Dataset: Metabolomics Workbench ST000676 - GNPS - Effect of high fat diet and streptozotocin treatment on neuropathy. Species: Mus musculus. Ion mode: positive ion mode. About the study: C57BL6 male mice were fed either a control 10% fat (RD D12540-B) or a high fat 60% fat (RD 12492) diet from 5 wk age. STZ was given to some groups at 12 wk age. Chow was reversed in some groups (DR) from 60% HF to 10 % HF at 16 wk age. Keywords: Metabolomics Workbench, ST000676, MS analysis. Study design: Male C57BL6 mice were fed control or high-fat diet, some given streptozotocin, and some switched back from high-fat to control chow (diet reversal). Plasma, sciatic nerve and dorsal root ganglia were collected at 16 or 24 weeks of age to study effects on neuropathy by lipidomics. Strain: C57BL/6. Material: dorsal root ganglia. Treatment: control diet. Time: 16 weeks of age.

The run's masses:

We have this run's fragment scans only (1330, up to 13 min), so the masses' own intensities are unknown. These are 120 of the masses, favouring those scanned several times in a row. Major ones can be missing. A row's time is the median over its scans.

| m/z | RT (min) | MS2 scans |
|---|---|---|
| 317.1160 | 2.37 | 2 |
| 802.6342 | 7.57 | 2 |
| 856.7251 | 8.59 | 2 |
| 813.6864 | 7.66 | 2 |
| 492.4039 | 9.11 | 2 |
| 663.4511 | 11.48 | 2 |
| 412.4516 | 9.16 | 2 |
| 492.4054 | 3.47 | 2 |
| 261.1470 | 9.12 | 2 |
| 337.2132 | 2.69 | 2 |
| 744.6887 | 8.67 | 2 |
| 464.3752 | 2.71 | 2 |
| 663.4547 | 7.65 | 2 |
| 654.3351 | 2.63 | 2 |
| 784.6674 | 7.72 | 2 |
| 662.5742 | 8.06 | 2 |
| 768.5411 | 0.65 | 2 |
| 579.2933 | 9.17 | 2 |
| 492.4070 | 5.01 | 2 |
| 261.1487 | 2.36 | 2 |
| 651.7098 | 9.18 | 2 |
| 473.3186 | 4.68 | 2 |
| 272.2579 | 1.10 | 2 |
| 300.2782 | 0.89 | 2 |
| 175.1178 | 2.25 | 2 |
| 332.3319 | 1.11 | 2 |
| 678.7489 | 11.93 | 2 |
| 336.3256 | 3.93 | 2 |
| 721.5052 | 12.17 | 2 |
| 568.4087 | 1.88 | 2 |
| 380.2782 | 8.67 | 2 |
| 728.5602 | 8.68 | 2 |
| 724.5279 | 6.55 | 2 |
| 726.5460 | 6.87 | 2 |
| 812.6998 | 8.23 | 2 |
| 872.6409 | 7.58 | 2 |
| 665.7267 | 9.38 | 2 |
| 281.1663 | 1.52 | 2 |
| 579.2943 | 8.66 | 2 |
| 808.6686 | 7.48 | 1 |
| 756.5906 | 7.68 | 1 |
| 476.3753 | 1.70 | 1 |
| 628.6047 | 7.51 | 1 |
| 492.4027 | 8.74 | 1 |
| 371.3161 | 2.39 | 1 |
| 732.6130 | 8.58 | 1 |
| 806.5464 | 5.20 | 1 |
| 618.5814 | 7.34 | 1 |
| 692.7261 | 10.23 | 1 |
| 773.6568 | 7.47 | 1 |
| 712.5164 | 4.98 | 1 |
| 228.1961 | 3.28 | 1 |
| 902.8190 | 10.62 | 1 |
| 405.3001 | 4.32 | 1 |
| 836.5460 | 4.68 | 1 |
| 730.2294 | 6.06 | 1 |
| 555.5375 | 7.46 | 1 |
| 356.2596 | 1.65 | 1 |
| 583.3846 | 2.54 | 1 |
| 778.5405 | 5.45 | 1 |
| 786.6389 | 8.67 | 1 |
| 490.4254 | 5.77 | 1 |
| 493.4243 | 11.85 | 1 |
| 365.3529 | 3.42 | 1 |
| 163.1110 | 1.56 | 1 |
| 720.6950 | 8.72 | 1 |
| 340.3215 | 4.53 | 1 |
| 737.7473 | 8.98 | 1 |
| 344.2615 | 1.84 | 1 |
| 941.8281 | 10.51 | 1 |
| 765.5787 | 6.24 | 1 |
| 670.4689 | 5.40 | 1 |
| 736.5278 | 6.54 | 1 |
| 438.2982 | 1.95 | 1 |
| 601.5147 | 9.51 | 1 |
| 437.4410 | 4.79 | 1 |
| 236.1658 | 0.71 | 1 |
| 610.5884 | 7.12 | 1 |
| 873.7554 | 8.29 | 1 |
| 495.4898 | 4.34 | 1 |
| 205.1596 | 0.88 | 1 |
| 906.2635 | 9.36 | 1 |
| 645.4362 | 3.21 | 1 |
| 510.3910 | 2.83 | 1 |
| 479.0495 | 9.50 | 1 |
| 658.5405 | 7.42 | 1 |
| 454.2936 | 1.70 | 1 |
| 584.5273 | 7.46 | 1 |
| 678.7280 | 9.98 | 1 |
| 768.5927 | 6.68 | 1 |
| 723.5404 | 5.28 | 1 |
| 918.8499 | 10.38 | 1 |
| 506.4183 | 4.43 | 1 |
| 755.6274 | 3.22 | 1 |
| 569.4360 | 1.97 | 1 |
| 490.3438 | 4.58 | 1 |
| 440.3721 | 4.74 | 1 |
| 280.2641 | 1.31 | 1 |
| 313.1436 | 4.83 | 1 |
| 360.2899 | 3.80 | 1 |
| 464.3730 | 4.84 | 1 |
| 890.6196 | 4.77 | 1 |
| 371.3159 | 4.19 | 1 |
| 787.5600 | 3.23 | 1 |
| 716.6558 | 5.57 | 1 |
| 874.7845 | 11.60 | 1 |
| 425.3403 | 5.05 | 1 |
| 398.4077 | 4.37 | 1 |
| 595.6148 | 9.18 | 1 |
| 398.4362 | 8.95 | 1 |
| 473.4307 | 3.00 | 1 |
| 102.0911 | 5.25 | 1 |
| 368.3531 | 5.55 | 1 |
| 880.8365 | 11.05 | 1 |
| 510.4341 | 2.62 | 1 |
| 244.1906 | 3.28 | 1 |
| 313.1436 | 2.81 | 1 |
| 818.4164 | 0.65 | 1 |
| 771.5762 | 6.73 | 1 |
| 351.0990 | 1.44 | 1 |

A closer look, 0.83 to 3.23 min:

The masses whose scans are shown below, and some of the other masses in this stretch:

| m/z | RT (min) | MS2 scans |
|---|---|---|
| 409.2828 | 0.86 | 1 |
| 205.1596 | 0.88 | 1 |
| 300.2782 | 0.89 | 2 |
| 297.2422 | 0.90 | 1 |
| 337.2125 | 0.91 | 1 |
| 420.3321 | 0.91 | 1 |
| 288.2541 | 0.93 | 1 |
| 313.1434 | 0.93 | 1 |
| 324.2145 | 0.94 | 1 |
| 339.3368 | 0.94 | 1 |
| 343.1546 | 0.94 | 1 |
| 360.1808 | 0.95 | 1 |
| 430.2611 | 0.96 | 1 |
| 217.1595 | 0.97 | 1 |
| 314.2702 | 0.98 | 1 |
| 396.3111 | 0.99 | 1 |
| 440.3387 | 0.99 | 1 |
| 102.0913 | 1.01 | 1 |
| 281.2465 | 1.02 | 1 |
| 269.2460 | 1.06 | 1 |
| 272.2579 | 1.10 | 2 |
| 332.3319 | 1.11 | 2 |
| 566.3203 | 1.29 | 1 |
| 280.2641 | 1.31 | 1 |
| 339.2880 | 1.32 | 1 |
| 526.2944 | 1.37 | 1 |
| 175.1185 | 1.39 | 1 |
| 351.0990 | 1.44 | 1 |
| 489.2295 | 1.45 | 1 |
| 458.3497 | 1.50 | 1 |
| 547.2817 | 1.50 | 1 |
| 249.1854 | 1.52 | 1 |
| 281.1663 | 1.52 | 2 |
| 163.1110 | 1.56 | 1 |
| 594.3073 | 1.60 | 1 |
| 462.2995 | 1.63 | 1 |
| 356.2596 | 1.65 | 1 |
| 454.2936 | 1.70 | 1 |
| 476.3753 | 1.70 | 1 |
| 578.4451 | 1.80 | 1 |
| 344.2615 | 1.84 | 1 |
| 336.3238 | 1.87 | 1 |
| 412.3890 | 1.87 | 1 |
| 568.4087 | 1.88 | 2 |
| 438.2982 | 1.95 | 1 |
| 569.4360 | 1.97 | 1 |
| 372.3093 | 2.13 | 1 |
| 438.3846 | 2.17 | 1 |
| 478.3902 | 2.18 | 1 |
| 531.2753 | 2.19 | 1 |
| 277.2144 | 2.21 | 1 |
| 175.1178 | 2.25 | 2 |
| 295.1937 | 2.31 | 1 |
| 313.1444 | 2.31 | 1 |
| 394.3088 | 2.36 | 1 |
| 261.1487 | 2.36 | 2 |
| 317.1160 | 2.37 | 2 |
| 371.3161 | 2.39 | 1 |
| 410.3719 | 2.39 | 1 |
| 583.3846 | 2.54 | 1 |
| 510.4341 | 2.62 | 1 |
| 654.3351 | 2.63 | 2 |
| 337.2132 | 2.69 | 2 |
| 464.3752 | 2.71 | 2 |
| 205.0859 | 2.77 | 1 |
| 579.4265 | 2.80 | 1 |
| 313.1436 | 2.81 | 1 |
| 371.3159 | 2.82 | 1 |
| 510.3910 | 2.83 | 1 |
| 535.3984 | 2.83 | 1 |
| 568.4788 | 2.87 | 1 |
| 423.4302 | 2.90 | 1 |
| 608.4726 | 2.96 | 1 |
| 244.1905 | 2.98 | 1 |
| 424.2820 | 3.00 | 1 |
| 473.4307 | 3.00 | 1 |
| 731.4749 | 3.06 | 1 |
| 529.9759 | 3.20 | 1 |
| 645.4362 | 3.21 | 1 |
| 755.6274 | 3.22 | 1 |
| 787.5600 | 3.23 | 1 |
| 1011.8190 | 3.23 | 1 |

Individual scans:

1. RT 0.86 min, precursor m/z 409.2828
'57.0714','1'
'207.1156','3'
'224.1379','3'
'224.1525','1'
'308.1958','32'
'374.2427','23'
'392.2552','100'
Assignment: Best ion formula, uncertain: C21H37N4O4+. Estimated probability 0.89.
Peak formulas, by exact mass: 308.1958 C16H26N3O3+; 374.2427 C21H32N3O3+; 392.2552 C21H34N3O4+
Candidates for C21H33N3O4 [M+NH4]+, with the chance of each: CC(C)(C)C(=O)Nc1cc(NC(=O)C(C)(C)C)c(O)c(NC(=O)C(C)(C)C)c1 (in silico) 0.17; not listed 0.83

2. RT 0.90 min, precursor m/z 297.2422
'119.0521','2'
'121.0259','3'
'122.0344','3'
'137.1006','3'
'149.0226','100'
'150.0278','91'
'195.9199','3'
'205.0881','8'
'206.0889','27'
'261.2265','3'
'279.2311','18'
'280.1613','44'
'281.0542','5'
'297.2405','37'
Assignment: Best ion formula, uncertain: C18H33O3+. The call may need more than this one scan.

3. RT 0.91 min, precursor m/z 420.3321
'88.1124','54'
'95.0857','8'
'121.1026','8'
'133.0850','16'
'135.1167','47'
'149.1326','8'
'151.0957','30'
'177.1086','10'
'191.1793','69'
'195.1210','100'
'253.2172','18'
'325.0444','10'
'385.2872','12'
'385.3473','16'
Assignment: Best ion formula, uncertain: C22H46NO6+. Estimated probability 0.82.
Peak formulas, by exact mass: 95.0857 C7H11+; 135.1167 C10H15+; 149.1326 C11H17+; 151.0957 C6H15O4+; 191.1793 C14H23+

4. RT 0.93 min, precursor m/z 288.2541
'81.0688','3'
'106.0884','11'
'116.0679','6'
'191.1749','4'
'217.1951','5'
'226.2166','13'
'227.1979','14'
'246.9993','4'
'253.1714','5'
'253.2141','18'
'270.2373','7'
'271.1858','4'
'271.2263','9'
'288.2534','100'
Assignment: Ion formula C16H34NO3+; adduct and structure open.

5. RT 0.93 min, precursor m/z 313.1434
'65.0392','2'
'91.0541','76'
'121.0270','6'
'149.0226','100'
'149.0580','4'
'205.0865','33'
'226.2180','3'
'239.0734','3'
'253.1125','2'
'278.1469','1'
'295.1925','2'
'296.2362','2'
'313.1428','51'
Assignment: [M+H]+ of C19H20O4; probably Benzyl butyl phthalate, CCCCOC(=O)c1ccccc1C(=O)OCc1ccccc1 or a near isomer. Estimated probability 0.72.
Peak formulas, by exact mass: 91.0541 C7H7+; 149.0226 C8H5O3+; 205.0865 C12H13O3+; 313.1428 C19H21O4+ precursor

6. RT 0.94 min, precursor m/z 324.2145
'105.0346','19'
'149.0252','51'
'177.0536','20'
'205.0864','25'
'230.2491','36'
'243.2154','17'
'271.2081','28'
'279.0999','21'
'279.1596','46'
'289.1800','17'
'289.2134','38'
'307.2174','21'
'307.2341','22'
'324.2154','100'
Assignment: No confident formula. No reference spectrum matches.

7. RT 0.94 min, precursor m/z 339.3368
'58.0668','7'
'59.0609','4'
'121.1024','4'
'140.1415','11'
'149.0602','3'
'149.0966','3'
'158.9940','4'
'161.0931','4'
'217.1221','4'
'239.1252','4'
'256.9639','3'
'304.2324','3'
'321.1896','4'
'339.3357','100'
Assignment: By mass alone: 59.0609 C2H7N2+. No confident formula. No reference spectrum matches.

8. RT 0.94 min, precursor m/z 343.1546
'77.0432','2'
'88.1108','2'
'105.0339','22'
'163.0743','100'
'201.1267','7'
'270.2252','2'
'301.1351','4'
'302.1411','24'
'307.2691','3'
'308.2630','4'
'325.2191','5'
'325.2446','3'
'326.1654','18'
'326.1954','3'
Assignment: [M+H]+ of C20H22O5; a weak lead is Di(propylene glycol) dibenzoate, CC(COCC(C)OC(=O)c1ccccc1)OC(=O)c1ccccc1 or something close to it. This scan alone may not settle the call. Estimated probability 0.69.
Peak formulas, by exact mass: 105.0339 C7H5O+; 163.0743 C10H11O2+; 201.1267 C14H17O+
Candidates for C20H22O5 [M+H]+, with the chance of each: Di(propylene glycol) dibenzoate, CC(COCC(C)OC(=O)c1ccccc1)OC(=O)c1ccccc1 0.38; 2-(2-benzoyloxypropoxy)propyl benzoate, CC(COC(=O)c1ccccc1)OCC(C)OC(=O)c1ccccc1 0.05; 3-(3-benzoyloxypropoxy)propyl benzoate, O=C(OCCCOCCCOC(=O)c1ccccc1)c1ccccc1 0.04; not listed 0.53

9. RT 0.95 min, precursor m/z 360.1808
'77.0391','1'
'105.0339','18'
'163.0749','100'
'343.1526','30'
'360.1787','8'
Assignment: Elutes with scan 8, and the two masses fit one molecule, C20H22O5, as [M+H]+ there and [M+NH4]+ here. [M+NH4]+ of C20H22O5; a weak lead is Di(propylene glycol) dibenzoate, CC(COCC(C)OC(=O)c1ccccc1)OC(=O)c1ccccc1 or something close to it. Estimated probability 0.58.
Peak formulas, by exact mass: 105.0339 C7H5O+; 163.0749 C10H11O2+; 343.1526 C20H23O5+; 360.1787 C20H26NO5+ precursor
Candidates for C20H22O5 [M+NH4]+, with the chance of each: Di(propylene glycol) dibenzoate, CC(COCC(C)OC(=O)c1ccccc1)OC(=O)c1ccccc1 0.40; 3-(3-benzoyloxypropoxy)propyl benzoate, O=C(OCCCOCCCOC(=O)c1ccccc1)c1ccccc1 0.08; 2-(2-benzoyloxypropoxy)propyl benzoate, CC(COC(=O)c1ccccc1)OCC(C)OC(=O)c1ccccc1 0.04; 2-(1-benzoyloxypropan-2-yloxy)propyl benzoate, CC(COC(=O)c1ccccc1)OC(C)COC(=O)c1ccccc1 0.03; not listed 0.45

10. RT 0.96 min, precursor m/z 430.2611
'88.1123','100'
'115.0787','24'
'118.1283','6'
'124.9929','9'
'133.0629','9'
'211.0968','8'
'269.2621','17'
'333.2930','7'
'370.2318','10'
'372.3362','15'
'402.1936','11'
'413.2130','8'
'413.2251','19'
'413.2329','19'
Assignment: Mass differences fit NH3 to 413.2329. By mass alone: 88.1123 C5H14N+. No confident formula. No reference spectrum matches.

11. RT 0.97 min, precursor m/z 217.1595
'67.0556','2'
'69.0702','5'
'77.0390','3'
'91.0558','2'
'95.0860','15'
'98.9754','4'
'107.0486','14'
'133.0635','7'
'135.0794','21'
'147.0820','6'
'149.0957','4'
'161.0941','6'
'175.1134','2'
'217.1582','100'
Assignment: Mass differences fit C5H8 to 149.0957. Formula candidates: C15H21O+, score 0.88. Under C15H21O+: fragment formulas: 149.0957 C10H13O+, 135.0794 C9H11O+, 107.0486 C7H7O+, 95.0860 C7H11+, 77.0390 C6H5+, 69.0702 C5H9+. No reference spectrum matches.

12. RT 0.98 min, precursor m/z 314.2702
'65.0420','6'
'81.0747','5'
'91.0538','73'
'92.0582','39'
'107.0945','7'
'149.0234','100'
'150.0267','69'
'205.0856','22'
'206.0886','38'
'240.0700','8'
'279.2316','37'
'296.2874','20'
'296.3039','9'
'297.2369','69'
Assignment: Best ion formula, uncertain: C18H36NO3+. This scan alone may not settle the call.

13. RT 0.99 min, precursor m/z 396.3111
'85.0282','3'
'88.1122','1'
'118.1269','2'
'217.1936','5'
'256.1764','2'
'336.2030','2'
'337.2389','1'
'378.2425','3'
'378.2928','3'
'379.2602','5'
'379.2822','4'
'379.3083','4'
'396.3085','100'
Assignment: Best ion formula, uncertain: C23H42NO4+.

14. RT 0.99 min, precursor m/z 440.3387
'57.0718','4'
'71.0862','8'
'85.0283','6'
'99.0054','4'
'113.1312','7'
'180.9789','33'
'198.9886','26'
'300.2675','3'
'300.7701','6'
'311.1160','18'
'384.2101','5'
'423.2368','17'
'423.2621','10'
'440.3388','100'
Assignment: By mass alone: 85.0283 C4H5O2+, 71.0862 C5H11+. No confident formula. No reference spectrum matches.

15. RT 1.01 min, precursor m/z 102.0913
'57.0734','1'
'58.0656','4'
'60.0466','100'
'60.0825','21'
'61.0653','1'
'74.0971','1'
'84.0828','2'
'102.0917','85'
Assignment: Best ion formula, uncertain: C5H12NO+.

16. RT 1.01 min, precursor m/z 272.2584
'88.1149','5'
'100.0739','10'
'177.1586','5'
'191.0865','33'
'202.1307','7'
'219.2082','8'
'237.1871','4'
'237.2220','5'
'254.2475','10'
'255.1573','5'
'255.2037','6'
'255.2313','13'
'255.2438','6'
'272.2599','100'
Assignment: Ion formula C16H34NO2+; adduct and structure open.

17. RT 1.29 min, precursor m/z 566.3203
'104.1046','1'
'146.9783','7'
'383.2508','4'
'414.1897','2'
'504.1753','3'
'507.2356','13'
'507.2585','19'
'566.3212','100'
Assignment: Ion formula C28H50NNaO7P+; adduct and structure open. This scan alone may not settle the call.

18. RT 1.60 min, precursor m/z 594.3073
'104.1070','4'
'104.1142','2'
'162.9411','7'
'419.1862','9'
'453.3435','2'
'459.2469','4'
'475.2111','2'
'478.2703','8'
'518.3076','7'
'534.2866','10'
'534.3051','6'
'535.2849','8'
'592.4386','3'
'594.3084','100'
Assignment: Mass differences fit C2H4O2 to 534.2866. By mass alone: 104.1070 C5H14NO+. Commonly read as 104.1070 (choline), though other structures fit. No confident formula. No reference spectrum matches.

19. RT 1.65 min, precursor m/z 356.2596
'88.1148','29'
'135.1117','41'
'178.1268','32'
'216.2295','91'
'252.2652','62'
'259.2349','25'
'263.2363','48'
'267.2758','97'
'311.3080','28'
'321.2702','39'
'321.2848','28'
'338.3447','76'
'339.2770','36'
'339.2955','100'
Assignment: By mass alone: 135.1117 C5H15N2O2+. No confident formula. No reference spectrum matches.

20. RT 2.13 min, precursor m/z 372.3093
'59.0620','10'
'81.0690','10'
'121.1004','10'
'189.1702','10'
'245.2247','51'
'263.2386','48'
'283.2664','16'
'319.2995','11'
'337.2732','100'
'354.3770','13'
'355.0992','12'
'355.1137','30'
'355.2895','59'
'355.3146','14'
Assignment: By mass alone: 121.1004 C9H13+, 81.0690 C6H9+. No confident formula. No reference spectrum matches.

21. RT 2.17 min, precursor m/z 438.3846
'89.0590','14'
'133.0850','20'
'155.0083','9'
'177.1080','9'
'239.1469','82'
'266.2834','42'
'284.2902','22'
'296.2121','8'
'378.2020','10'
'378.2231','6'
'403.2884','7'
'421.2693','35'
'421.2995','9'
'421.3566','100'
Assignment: Mass differences fit NH3 to 421.3566. By mass alone: 89.0590 C4H9O2+. No confident formula. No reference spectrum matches.

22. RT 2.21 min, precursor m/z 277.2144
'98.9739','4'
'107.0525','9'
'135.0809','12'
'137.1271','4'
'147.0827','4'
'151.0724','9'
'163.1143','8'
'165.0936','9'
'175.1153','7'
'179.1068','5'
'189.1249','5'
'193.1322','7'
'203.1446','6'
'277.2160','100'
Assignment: No confident formula. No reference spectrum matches.

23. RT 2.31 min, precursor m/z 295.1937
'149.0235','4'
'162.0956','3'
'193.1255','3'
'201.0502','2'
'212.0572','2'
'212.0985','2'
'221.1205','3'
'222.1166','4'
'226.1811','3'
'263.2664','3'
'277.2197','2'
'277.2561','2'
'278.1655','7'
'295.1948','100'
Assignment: Mass differences fit NH3 to 278.1655. No confident formula. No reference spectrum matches.

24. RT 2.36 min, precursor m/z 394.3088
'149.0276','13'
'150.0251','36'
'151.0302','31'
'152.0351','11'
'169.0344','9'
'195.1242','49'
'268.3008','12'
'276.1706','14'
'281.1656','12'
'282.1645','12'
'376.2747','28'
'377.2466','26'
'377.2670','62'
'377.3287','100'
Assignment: No confident formula. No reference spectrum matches.

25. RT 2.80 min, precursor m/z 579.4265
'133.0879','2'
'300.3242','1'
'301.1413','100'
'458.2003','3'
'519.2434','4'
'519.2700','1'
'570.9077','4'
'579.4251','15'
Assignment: Formula candidates: C34H59O7+, score 0.37. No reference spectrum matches.

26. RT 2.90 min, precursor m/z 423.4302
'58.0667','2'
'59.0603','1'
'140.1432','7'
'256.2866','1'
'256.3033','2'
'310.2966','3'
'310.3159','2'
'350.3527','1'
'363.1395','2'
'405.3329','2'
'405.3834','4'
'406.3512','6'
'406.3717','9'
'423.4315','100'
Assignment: Best ion formula, uncertain: C27H55N2O+. This scan alone may not settle the call.

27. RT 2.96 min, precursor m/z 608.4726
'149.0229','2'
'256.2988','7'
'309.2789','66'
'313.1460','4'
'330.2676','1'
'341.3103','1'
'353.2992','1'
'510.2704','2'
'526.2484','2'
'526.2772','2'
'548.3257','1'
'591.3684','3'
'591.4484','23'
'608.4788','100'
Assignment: No confident formula. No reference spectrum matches.

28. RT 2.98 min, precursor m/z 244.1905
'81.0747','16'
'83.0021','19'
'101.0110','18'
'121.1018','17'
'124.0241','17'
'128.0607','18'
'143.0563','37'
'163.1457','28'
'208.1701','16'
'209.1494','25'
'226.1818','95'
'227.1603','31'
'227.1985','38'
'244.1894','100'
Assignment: C13H26NO3+; most likely C13H25NO3 as [M+H]+. No structure assigned.

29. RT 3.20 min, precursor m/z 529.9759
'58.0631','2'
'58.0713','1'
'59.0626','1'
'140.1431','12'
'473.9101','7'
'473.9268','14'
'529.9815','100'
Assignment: Mass differences fit C4H8 to 473.9101. By mass alone: 140.1431 C9H18N+. No confident formula. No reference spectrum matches.

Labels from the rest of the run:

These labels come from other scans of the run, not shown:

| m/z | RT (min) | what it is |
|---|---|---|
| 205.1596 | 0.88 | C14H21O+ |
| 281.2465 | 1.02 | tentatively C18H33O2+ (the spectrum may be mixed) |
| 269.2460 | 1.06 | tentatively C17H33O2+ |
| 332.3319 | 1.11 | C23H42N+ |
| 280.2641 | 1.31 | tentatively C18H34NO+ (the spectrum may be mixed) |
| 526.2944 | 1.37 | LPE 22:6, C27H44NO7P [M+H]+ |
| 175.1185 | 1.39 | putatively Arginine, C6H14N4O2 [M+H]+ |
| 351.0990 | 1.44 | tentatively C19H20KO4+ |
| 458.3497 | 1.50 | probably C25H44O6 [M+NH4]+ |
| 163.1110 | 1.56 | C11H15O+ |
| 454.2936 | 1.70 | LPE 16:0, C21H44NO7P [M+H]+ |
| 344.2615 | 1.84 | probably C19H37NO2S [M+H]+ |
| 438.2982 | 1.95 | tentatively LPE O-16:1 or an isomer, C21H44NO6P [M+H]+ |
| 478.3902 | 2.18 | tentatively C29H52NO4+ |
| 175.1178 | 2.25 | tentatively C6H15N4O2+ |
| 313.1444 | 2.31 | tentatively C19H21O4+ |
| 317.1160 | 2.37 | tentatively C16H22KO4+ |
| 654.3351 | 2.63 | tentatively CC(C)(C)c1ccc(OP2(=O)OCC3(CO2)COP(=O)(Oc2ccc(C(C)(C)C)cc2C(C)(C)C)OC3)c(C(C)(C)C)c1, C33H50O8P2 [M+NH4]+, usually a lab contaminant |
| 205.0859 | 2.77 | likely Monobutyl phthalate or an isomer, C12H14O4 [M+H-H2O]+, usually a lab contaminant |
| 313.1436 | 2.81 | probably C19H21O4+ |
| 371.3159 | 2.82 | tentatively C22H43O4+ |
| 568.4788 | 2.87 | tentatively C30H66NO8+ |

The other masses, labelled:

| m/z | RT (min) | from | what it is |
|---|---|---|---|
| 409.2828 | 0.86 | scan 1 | tentatively C21H37N4O4+ |
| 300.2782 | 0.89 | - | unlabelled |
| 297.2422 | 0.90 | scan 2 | tentatively C18H33O3+ |
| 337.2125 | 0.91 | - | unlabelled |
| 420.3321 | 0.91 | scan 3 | tentatively C22H46NO6+ |
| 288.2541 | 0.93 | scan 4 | probably C16H34NO3+ |
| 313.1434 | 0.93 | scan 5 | likely Benzyl butyl phthalate or an isomer, C19H20O4 [M+H]+, usually a lab contaminant |
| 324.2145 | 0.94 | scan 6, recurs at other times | unlabelled (perhaps background, or a peak's tail) |
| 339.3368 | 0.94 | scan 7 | unlabelled |
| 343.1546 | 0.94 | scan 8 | tentatively Di(propylene glycol) dibenzoate or an isomer, C20H22O5 [M+H]+, usually a lab contaminant |
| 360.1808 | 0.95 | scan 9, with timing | probably [M+NH4]+ of the molecule that gives 343.1546 (tentatively Di(propylene glycol) dibenzoate or an isomer), usually a lab contaminant |
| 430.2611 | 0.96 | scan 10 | unlabelled |
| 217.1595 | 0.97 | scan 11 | unlabelled |
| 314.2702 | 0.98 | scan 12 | tentatively C18H36NO3+ |
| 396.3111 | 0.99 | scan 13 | tentatively C23H42NO4+ |
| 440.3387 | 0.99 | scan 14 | unlabelled |
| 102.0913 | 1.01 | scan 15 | tentatively C5H12NO+ |
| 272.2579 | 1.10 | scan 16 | probably C16H34NO2+ |
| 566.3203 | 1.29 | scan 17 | probably C28H50NNaO7P+ |
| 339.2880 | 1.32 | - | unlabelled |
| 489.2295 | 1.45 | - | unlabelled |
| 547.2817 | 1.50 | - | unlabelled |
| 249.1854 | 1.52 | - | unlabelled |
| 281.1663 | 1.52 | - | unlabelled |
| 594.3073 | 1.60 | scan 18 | unlabelled |
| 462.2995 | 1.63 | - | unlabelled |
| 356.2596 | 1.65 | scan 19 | unlabelled |
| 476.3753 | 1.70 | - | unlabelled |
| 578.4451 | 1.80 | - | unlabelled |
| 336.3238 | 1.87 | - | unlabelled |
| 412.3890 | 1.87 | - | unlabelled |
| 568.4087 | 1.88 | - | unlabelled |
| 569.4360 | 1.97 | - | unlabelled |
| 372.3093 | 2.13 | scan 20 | unlabelled |
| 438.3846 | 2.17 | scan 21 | unlabelled |
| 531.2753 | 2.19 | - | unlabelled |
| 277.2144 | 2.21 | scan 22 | unlabelled |
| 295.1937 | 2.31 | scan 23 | unlabelled |
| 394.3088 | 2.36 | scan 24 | unlabelled |
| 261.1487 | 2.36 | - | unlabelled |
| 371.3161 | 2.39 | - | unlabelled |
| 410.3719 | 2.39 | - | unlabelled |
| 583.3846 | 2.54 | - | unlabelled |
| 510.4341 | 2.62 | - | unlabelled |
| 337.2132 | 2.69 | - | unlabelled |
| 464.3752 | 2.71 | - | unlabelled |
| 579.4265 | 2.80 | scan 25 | unlabelled |
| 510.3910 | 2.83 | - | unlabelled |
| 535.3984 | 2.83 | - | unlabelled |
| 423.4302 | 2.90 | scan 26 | tentatively C27H55N2O+ |
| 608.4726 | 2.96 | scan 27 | unlabelled |
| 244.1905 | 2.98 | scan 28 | probably C13H25NO3 [M+H]+ |
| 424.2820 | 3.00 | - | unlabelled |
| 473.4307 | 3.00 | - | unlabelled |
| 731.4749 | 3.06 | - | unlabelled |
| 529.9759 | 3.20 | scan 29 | unlabelled |
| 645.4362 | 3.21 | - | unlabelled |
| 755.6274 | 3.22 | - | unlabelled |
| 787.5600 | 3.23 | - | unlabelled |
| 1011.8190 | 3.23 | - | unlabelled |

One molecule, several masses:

- At 0.94 min, 2 masses probably come from one molecule, tentatively Di(propylene glycol) dibenzoate or an isomer (C20H22O5), usually a lab contaminant: 343.1546 [M+H]+ and 360.1808 [M+NH4]+.